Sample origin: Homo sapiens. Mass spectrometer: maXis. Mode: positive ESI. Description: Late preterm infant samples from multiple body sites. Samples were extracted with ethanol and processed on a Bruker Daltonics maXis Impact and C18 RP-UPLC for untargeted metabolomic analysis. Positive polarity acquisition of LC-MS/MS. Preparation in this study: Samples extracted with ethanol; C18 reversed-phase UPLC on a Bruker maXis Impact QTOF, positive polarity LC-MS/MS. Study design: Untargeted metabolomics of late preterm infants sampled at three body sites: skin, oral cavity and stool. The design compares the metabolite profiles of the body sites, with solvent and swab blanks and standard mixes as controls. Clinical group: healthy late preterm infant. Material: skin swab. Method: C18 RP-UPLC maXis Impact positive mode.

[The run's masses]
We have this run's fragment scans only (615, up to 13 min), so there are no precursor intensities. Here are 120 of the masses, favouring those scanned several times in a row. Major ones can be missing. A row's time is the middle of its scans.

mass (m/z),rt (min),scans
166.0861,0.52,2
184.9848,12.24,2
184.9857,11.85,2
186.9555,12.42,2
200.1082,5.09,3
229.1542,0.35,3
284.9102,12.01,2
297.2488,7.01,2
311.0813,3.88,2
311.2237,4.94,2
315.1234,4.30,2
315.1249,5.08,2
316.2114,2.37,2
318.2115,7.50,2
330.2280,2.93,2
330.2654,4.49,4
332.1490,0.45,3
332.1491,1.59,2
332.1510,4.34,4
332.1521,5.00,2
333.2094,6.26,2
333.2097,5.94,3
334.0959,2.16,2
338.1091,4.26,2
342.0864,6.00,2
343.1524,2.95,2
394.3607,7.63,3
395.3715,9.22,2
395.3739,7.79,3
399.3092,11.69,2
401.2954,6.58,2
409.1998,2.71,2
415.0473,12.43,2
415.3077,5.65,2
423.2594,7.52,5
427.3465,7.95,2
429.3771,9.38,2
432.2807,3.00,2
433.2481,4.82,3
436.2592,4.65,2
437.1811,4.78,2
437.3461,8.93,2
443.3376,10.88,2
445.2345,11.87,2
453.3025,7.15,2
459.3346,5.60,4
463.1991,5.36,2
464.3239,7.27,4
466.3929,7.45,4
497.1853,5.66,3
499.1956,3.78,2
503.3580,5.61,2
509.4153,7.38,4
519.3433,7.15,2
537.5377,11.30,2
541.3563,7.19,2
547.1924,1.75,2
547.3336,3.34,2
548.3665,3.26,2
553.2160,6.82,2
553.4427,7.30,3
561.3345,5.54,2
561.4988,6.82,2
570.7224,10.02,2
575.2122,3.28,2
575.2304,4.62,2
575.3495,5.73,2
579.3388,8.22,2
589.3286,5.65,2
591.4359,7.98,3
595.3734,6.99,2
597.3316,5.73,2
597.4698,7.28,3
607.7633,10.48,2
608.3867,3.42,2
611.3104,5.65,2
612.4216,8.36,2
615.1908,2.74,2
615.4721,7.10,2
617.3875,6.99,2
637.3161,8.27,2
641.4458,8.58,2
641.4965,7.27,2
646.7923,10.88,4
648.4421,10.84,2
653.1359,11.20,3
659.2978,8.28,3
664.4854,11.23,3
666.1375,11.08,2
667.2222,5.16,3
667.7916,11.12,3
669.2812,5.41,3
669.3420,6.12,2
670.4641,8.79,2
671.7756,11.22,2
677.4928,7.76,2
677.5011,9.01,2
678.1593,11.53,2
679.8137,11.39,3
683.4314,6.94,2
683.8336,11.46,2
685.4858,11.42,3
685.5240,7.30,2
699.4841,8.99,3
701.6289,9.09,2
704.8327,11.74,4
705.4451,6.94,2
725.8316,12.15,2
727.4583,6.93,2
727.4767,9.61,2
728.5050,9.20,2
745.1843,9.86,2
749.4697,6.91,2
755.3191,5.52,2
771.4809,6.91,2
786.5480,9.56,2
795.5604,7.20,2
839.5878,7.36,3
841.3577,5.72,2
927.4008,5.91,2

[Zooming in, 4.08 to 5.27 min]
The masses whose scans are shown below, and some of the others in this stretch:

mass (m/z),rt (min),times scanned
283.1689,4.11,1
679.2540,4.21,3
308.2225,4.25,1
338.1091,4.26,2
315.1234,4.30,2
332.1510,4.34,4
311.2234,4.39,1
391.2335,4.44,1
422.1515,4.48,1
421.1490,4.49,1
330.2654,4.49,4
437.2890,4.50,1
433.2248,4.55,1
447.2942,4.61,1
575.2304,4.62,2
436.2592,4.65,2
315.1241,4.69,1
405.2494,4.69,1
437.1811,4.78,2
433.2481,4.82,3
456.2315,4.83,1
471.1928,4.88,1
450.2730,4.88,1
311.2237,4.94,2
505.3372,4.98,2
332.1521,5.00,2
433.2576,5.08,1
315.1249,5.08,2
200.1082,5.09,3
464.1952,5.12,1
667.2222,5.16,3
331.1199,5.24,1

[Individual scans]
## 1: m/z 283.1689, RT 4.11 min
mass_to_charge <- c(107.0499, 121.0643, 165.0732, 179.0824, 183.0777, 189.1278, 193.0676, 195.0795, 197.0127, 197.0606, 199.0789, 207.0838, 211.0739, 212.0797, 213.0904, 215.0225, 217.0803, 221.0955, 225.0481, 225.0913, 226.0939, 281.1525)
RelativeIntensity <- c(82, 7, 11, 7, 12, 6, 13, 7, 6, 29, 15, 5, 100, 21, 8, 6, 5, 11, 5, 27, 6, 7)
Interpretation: Ion formula probably C19H23O2+. (p = 0.70).
Peak assignments: 225.0913 = C15H13O2+; 221.0955 = C16H13O+; 213.0904 = C14H13O2+; 211.0739 = C14H11O2+; 197.0606 = C13H9O2+; 195.0795 = C14H11O+; 189.1278 = C13H17O+; 121.0643 = C8H9O+; 107.0499 = C7H7O+

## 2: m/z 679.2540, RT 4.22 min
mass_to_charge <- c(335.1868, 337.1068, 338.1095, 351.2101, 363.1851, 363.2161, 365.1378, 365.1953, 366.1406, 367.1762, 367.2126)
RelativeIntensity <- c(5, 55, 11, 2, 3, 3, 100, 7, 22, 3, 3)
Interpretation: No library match. Ranked ion formulas (unconfirmed): C40H39O10+ 0.17.

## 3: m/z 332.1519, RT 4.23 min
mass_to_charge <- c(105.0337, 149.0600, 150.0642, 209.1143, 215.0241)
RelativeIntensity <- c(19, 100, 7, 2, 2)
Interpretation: Best structure, with high confidence: Diethylene glycol dibenzoate, O=C(OCCOCCOC(=O)c1ccccc1)c1ccccc1 (C18H18O5, [M+NH4]+). (p = 0.97).
Structure candidates for C18H18O5 [M+NH4]+, most likely first: 97% Diethylene glycol dibenzoate, O=C(OCCOCCOC(=O)c1ccccc1)c1ccccc1; 3% something else
Peak assignments: 149.0600 = C9H9O2+ (piece *CCOC(=O)c1ccccc1); 105.0337 = C7H5O+ benzoyl

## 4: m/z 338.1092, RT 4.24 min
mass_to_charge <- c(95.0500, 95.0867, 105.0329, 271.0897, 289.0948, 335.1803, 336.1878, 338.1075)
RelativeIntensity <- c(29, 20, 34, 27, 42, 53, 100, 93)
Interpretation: Ion formula probably C18H18NaO5+. What was isolated is the M+1 isotope of that ion.

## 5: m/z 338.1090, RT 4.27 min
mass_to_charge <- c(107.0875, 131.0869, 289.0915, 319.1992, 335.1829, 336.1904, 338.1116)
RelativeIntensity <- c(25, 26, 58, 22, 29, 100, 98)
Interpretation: Ion formula probably C18H18NaO5+. What was isolated is the M+1 isotope of that ion.

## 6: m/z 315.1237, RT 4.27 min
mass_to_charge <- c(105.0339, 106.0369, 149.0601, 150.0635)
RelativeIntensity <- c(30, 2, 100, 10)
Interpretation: Comes out with scan 3, and the two masses fit one molecule, C18H18O5, as [M+NH4]+ there and [M+H]+ here. [M+H]+ of C18H18O5; best candidate, uncertain: Diethylene glycol dibenzoate, O=C(OCCOCCOC(=O)c1ccccc1)c1ccccc1. (p = 0.56).
Structure candidates for C18H18O5 [M+H]+, most likely first: 56% Diethylene glycol dibenzoate, O=C(OCCOCCOC(=O)c1ccccc1)c1ccccc1; 44% something else
Peak assignments: 149.0601 = C9H9O2+; 105.0339 = C7H5O+

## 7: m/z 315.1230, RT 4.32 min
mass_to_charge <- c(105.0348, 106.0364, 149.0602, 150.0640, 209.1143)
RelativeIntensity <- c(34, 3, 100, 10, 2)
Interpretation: Appears at about the same time as scan 3, and together they fit one molecule, C18H18O5, as [M+NH4]+ there and [M+H]+ here. [M+H]+ of C18H18O5; best candidate, uncertain: Diethylene glycol dibenzoate, O=C(OCCOCCOC(=O)c1ccccc1)c1ccccc1. (p = 0.56).
Structure candidates for C18H18O5 [M+H]+, most likely first: 56% Diethylene glycol dibenzoate, O=C(OCCOCCOC(=O)c1ccccc1)c1ccccc1; 44% something else
Peak assignments: 149.0602 = C9H9O2+; 105.0348 = C7H5O+

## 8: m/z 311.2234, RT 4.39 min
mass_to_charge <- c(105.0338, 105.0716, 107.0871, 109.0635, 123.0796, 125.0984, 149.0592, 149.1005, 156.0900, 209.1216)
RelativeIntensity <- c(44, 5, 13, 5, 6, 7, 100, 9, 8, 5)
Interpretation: Ion formula probably C18H31O4+. (p = 0.72).
Peak assignments: 149.0592 = C9H9O2+; 123.0796 = C8H11O+; 109.0635 = C7H9O+; 107.0871 = C8H11+; 105.0716 = C8H9+; 105.0338 = C7H5O+

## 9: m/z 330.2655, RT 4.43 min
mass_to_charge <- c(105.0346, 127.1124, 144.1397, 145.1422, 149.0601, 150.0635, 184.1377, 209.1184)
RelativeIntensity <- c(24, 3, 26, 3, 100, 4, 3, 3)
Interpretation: Ion formula probably C18H36NO4+. (p = 0.50).
Peak assignments: 149.0601 = C9H9O2+; 144.1397 = C8H18NO+; 105.0346 = C7H5O+

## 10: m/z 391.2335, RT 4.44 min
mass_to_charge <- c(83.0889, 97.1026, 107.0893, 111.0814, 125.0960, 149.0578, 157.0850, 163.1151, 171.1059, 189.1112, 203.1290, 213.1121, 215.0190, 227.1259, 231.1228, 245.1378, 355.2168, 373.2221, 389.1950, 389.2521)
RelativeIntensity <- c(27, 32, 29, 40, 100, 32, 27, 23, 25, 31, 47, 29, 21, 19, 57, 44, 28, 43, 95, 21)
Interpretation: Ion formula probably C19H35O8+.
Peak assignments: 373.2221 = C19H33O7+; 245.1378 = C12H21O5+; 231.1228 = C11H19O5+; 227.1259 = C12H19O4+; 213.1121 = C11H17O4+; 203.1290 = C10H19O4+; 189.1112 = C9H17O4+; 157.0850 = C8H13O3+; 125.0960 = C8H13O+; 111.0814 = C7H11O+; 97.1026 = C7H13+

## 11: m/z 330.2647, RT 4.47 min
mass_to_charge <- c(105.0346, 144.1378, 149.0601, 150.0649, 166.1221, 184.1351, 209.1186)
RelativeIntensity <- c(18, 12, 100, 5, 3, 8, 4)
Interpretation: Ion formula probably C18H36NO4+. (p = 0.50).
Peak assignments: 184.1351 = C10H18NO2+; 149.0601 = C9H9O2+; 144.1378 = C8H18NO+; 105.0346 = C7H5O+

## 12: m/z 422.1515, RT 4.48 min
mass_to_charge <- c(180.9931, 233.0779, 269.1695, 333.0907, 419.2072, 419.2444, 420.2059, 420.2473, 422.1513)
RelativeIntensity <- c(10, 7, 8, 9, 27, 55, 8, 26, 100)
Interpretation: Ion formula probably C19H26NaO9+. What was isolated is the M+1 isotope of that ion.

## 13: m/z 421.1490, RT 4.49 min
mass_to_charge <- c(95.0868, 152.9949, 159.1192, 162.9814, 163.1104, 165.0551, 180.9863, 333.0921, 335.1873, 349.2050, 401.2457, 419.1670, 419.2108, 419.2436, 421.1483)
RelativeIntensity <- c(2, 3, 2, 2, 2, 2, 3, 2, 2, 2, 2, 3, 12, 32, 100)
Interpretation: Ion formula probably C19H26NaO9+. A better scan would help confirm this.

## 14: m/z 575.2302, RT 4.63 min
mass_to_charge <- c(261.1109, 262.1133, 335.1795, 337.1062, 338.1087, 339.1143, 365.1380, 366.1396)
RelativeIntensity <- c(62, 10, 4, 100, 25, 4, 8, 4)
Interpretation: Ion formula probably C31H36NaO9+. (p = 0.60)

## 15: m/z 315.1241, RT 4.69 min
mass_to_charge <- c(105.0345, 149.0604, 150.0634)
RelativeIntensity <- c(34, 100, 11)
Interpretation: [M+H]+ of C18H18O5; best candidate, uncertain: Diethylene glycol dibenzoate, O=C(OCCOCCOC(=O)c1ccccc1)c1ccccc1. (p = 0.56).
Structure candidates for C18H18O5 [M+H]+, most likely first: 56% Diethylene glycol dibenzoate, O=C(OCCOCCOC(=O)c1ccccc1)c1ccccc1; 44% something else
Peak assignments: 149.0604 = C9H9O2+; 105.0345 = C7H5O+

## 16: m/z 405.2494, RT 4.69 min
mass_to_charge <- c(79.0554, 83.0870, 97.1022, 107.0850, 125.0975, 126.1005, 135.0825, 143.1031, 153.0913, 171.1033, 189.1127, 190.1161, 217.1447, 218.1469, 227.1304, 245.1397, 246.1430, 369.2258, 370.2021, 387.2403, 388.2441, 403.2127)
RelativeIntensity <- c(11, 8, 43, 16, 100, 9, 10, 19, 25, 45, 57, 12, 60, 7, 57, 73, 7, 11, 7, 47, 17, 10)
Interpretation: Ion formula probably C20H37O8+.
Peak assignments: 387.2403 = C20H35O7+; 369.2258 = C20H33O6+; 245.1397 = C12H21O5+; 227.1304 = C12H19O4+; 217.1447 = C11H21O4+; 189.1127 = C9H17O4+; 171.1033 = C9H15O3+; 153.0913 = C9H13O2+; 135.0825 = C9H11O+; 125.0975 = C8H13O+; 107.0850 = C8H11+; 97.1022 = C7H13+; 83.0870 = C6H11+; 79.0554 = C6H7+

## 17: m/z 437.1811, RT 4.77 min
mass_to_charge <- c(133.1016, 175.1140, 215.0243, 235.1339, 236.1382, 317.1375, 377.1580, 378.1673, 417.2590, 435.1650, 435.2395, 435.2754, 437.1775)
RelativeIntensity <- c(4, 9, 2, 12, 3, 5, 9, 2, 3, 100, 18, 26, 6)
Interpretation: Ion formula probably C20H30NaO9+. A better scan would help confirm this.

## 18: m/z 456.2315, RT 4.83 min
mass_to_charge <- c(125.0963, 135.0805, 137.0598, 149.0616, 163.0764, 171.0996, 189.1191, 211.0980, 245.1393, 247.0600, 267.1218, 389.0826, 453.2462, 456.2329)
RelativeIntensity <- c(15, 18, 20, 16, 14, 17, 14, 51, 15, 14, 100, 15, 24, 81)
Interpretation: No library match. Ranked ion formulas (unconfirmed): C25H34N3O3S+ 0.16.

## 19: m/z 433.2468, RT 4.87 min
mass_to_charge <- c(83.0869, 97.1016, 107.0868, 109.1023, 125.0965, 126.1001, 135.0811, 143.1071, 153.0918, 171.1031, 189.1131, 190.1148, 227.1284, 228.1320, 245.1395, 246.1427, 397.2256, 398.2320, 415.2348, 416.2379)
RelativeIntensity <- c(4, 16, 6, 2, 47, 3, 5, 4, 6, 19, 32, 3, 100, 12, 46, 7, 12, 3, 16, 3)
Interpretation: Reads as magnesium adduct ion (MgC18H39N3O5S+). (p = 0.54)

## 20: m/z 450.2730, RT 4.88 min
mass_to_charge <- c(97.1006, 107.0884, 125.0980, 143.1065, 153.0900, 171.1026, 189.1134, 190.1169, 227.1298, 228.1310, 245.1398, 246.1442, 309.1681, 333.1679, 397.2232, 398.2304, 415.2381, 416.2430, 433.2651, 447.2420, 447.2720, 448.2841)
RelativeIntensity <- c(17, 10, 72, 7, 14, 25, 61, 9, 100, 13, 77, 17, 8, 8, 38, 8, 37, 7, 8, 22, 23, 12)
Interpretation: Ion formula probably C21H40NO9+.
Peak assignments: 415.2381 = C21H35O8+; 397.2232 = C21H33O7+; 333.1679 = C19H25O5+; 245.1398 = C12H21O5+; 227.1298 = C12H19O4+; 189.1134 = C9H17O4+; 171.1026 = C9H15O3+; 153.0900 = C9H13O2+; 143.1065 = C8H15O2+; 125.0980 = C8H13O+; 97.1006 = C7H13+

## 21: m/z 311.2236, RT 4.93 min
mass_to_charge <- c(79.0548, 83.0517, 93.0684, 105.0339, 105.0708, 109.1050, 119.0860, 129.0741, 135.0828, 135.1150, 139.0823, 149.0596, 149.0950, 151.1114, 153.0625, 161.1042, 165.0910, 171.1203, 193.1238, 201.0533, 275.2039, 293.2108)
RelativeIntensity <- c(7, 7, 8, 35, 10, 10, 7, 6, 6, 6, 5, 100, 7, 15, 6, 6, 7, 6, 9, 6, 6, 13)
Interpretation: Ion C18H31O4+, likely [M+H]+ of C18H30O4; structure open. (p = 0.84).
Peak assignments: 293.2108 = C18H29O3+; 275.2039 = C18H27O2+; 193.1238 = C12H17O2+; 165.0910 = C10H13O2+; 151.1114 = C10H15O+; 149.0950 = C10H13O+; 149.0596 = C9H9O2+; 119.0860 = C9H11+; 105.0708 = C8H9+; 105.0339 = C7H5O+; 93.0684 = C7H9+; 79.0548 = C6H7+

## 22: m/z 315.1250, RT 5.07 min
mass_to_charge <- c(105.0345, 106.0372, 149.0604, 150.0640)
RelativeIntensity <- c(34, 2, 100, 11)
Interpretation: [M+H]+ of C18H18O5; probably Diethylene glycol dibenzoate, O=C(OCCOCCOC(=O)c1ccccc1)c1ccccc1 or a near isomer. (p = 0.89).
Structure candidates for C18H18O5 [M+H]+, most likely first: 48% Diethylene glycol dibenzoate, O=C(OCCOCCOC(=O)c1ccccc1)c1ccccc1; 52% something else
Peak assignments: 149.0604 = C9H9O2+; 105.0345 = C7H5O+

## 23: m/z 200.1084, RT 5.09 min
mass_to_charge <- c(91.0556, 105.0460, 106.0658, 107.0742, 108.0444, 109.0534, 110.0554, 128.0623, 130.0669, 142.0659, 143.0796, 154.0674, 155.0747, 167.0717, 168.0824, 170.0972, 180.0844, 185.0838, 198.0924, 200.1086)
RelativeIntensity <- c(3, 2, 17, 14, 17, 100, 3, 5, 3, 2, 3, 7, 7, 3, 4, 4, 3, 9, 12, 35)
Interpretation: Tentatively 3-(4-methylanilino)phenol, Cc1ccc(Nc2cccc(O)c2)cc1 or a related isomer (C13H13NO, [M+H]+). (p = 0.50). Class: Benzene and substituted derivatives.
Peak assignments: 200.1086 = precursor; 168.0824 = C12H10N+; 108.0444 = C6H6NO+; 106.0658 = C7H8N+

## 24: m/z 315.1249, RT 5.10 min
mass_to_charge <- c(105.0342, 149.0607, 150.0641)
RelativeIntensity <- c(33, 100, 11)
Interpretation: [M+H]+ of C18H18O5; probably Diethylene glycol dibenzoate, O=C(OCCOCCOC(=O)c1ccccc1)c1ccccc1 or a near isomer. (p = 0.89).
Structure candidates for C18H18O5 [M+H]+, most likely first: 48% Diethylene glycol dibenzoate, O=C(OCCOCCOC(=O)c1ccccc1)c1ccccc1; 52% something else
Peak assignments: 149.0607 = C9H9O2+; 105.0342 = C7H5O+

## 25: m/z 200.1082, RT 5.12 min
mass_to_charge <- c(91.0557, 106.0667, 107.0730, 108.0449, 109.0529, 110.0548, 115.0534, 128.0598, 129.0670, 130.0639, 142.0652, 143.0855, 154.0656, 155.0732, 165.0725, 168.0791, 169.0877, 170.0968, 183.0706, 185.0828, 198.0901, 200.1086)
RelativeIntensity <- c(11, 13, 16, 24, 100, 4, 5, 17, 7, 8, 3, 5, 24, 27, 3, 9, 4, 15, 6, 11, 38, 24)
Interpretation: Ion C13H14NO+, likely [M+H]+ of C13H13NO; structure open. (p = 0.87). Class: Benzene and substituted derivatives. A better scan would help confirm this.
Structure candidates for C13H13NO [M+H]+, most likely first: 17% 4-(2-methylanilino)phenol, Cc1ccccc1Nc1ccc(O)cc1; 83% something else
Peak assignments: 200.1086 = precursor; 170.0968 = C12H12N+; 168.0791 = C12H10N+; 154.0656 = C11H8N+; 143.0855 = C11H11+; 130.0639 = C9H8N+; 115.0534 = C9H7+; 108.0449 = C6H6NO+; 106.0667 = C7H8N+; 91.0557 = C7H7+

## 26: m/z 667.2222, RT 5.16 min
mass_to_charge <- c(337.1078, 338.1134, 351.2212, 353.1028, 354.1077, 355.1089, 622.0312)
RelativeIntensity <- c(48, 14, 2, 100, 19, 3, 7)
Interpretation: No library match. Ranked ion formulas (unconfirmed): C31H39O16+ 0.58; C38H35O11+ 0.09. Top candidate: [M+H]+ of C31H38O16. If C31H39O16+: peaks explained: 353.1028 C20H17O6+, 337.1078 C20H17O5+.

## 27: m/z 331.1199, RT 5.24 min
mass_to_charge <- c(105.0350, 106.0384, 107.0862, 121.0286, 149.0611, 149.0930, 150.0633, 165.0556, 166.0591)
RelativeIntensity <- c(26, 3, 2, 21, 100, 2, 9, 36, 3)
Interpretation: Ion C18H19O6+, likely [M+H]+ of C18H18O6; structure open. (p = 0.93). Class: Benzene and substituted derivatives. A better scan would help confirm this.
Structure candidates for C18H18O6 [M+H]+, most likely first: 15% O=C(OCCOCCOC(=O)c1ccc(O)cc1)c1ccccc1 (in silico); 6% O=C(OCCOCCOC(=O)c1ccccc1O)c1ccccc1 (in silico); 79% something else
Peak assignments: 165.0556 = C9H9O3+; 149.0611 = C9H9O2+; 121.0286 = C7H5O2+; 105.0350 = C7H5O+

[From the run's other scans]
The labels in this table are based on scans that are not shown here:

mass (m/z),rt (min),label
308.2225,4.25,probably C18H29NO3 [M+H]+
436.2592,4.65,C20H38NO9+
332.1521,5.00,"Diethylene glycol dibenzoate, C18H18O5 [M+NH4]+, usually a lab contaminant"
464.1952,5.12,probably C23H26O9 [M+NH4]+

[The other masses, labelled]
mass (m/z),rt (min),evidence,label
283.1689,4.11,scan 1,tentatively C19H23O2+
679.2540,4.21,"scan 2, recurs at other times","unlabelled (perhaps background, or a peak's tail)"
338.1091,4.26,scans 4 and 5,perhaps an isotope peak of C18H18NaO5+
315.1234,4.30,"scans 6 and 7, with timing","probably [M+H]+ of the molecule that gives 332.1510 (Diethylene glycol dibenzoate), usually a lab contaminant"
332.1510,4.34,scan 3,"Diethylene glycol dibenzoate, C18H18O5 [M+NH4]+, usually a lab contaminant"
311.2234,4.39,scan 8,tentatively C18H31O4+
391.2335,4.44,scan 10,tentatively C19H35O8+
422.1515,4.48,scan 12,perhaps an isotope peak of C19H26NaO9+
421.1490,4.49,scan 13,tentatively C19H26NaO9+
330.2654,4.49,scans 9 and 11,tentatively C18H36NO4+
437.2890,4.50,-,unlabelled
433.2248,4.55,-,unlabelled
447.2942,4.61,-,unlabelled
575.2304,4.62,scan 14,tentatively C31H36NaO9+
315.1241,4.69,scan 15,"tentatively Diethylene glycol dibenzoate, C18H18O5 [M+H]+, usually a lab contaminant"
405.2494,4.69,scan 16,tentatively C20H37O8+
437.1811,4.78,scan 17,tentatively C20H30NaO9+
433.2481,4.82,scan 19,probably a magnesium adduct ion
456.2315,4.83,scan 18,unlabelled
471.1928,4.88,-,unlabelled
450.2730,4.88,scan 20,tentatively C21H40NO9+
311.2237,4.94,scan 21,probably C18H30O4 [M+H]+
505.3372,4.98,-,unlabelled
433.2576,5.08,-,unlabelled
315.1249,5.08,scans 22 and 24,"likely Diethylene glycol dibenzoate or an isomer, C18H18O5 [M+H]+, usually a lab contaminant"
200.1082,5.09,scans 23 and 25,"tentatively 3-(4-methylanilino)phenol or an isomer, C13H13NO [M+H]+"
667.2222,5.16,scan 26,unlabelled
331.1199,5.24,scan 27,probably C18H18O6 [M+H]+

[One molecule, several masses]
- At 4.34 min, 2 masses probably come from one molecule, Diethylene glycol dibenzoate (C18H18O5), usually a lab contaminant: 332.1510 [M+NH4]+ and 315.1234 [M+H]+.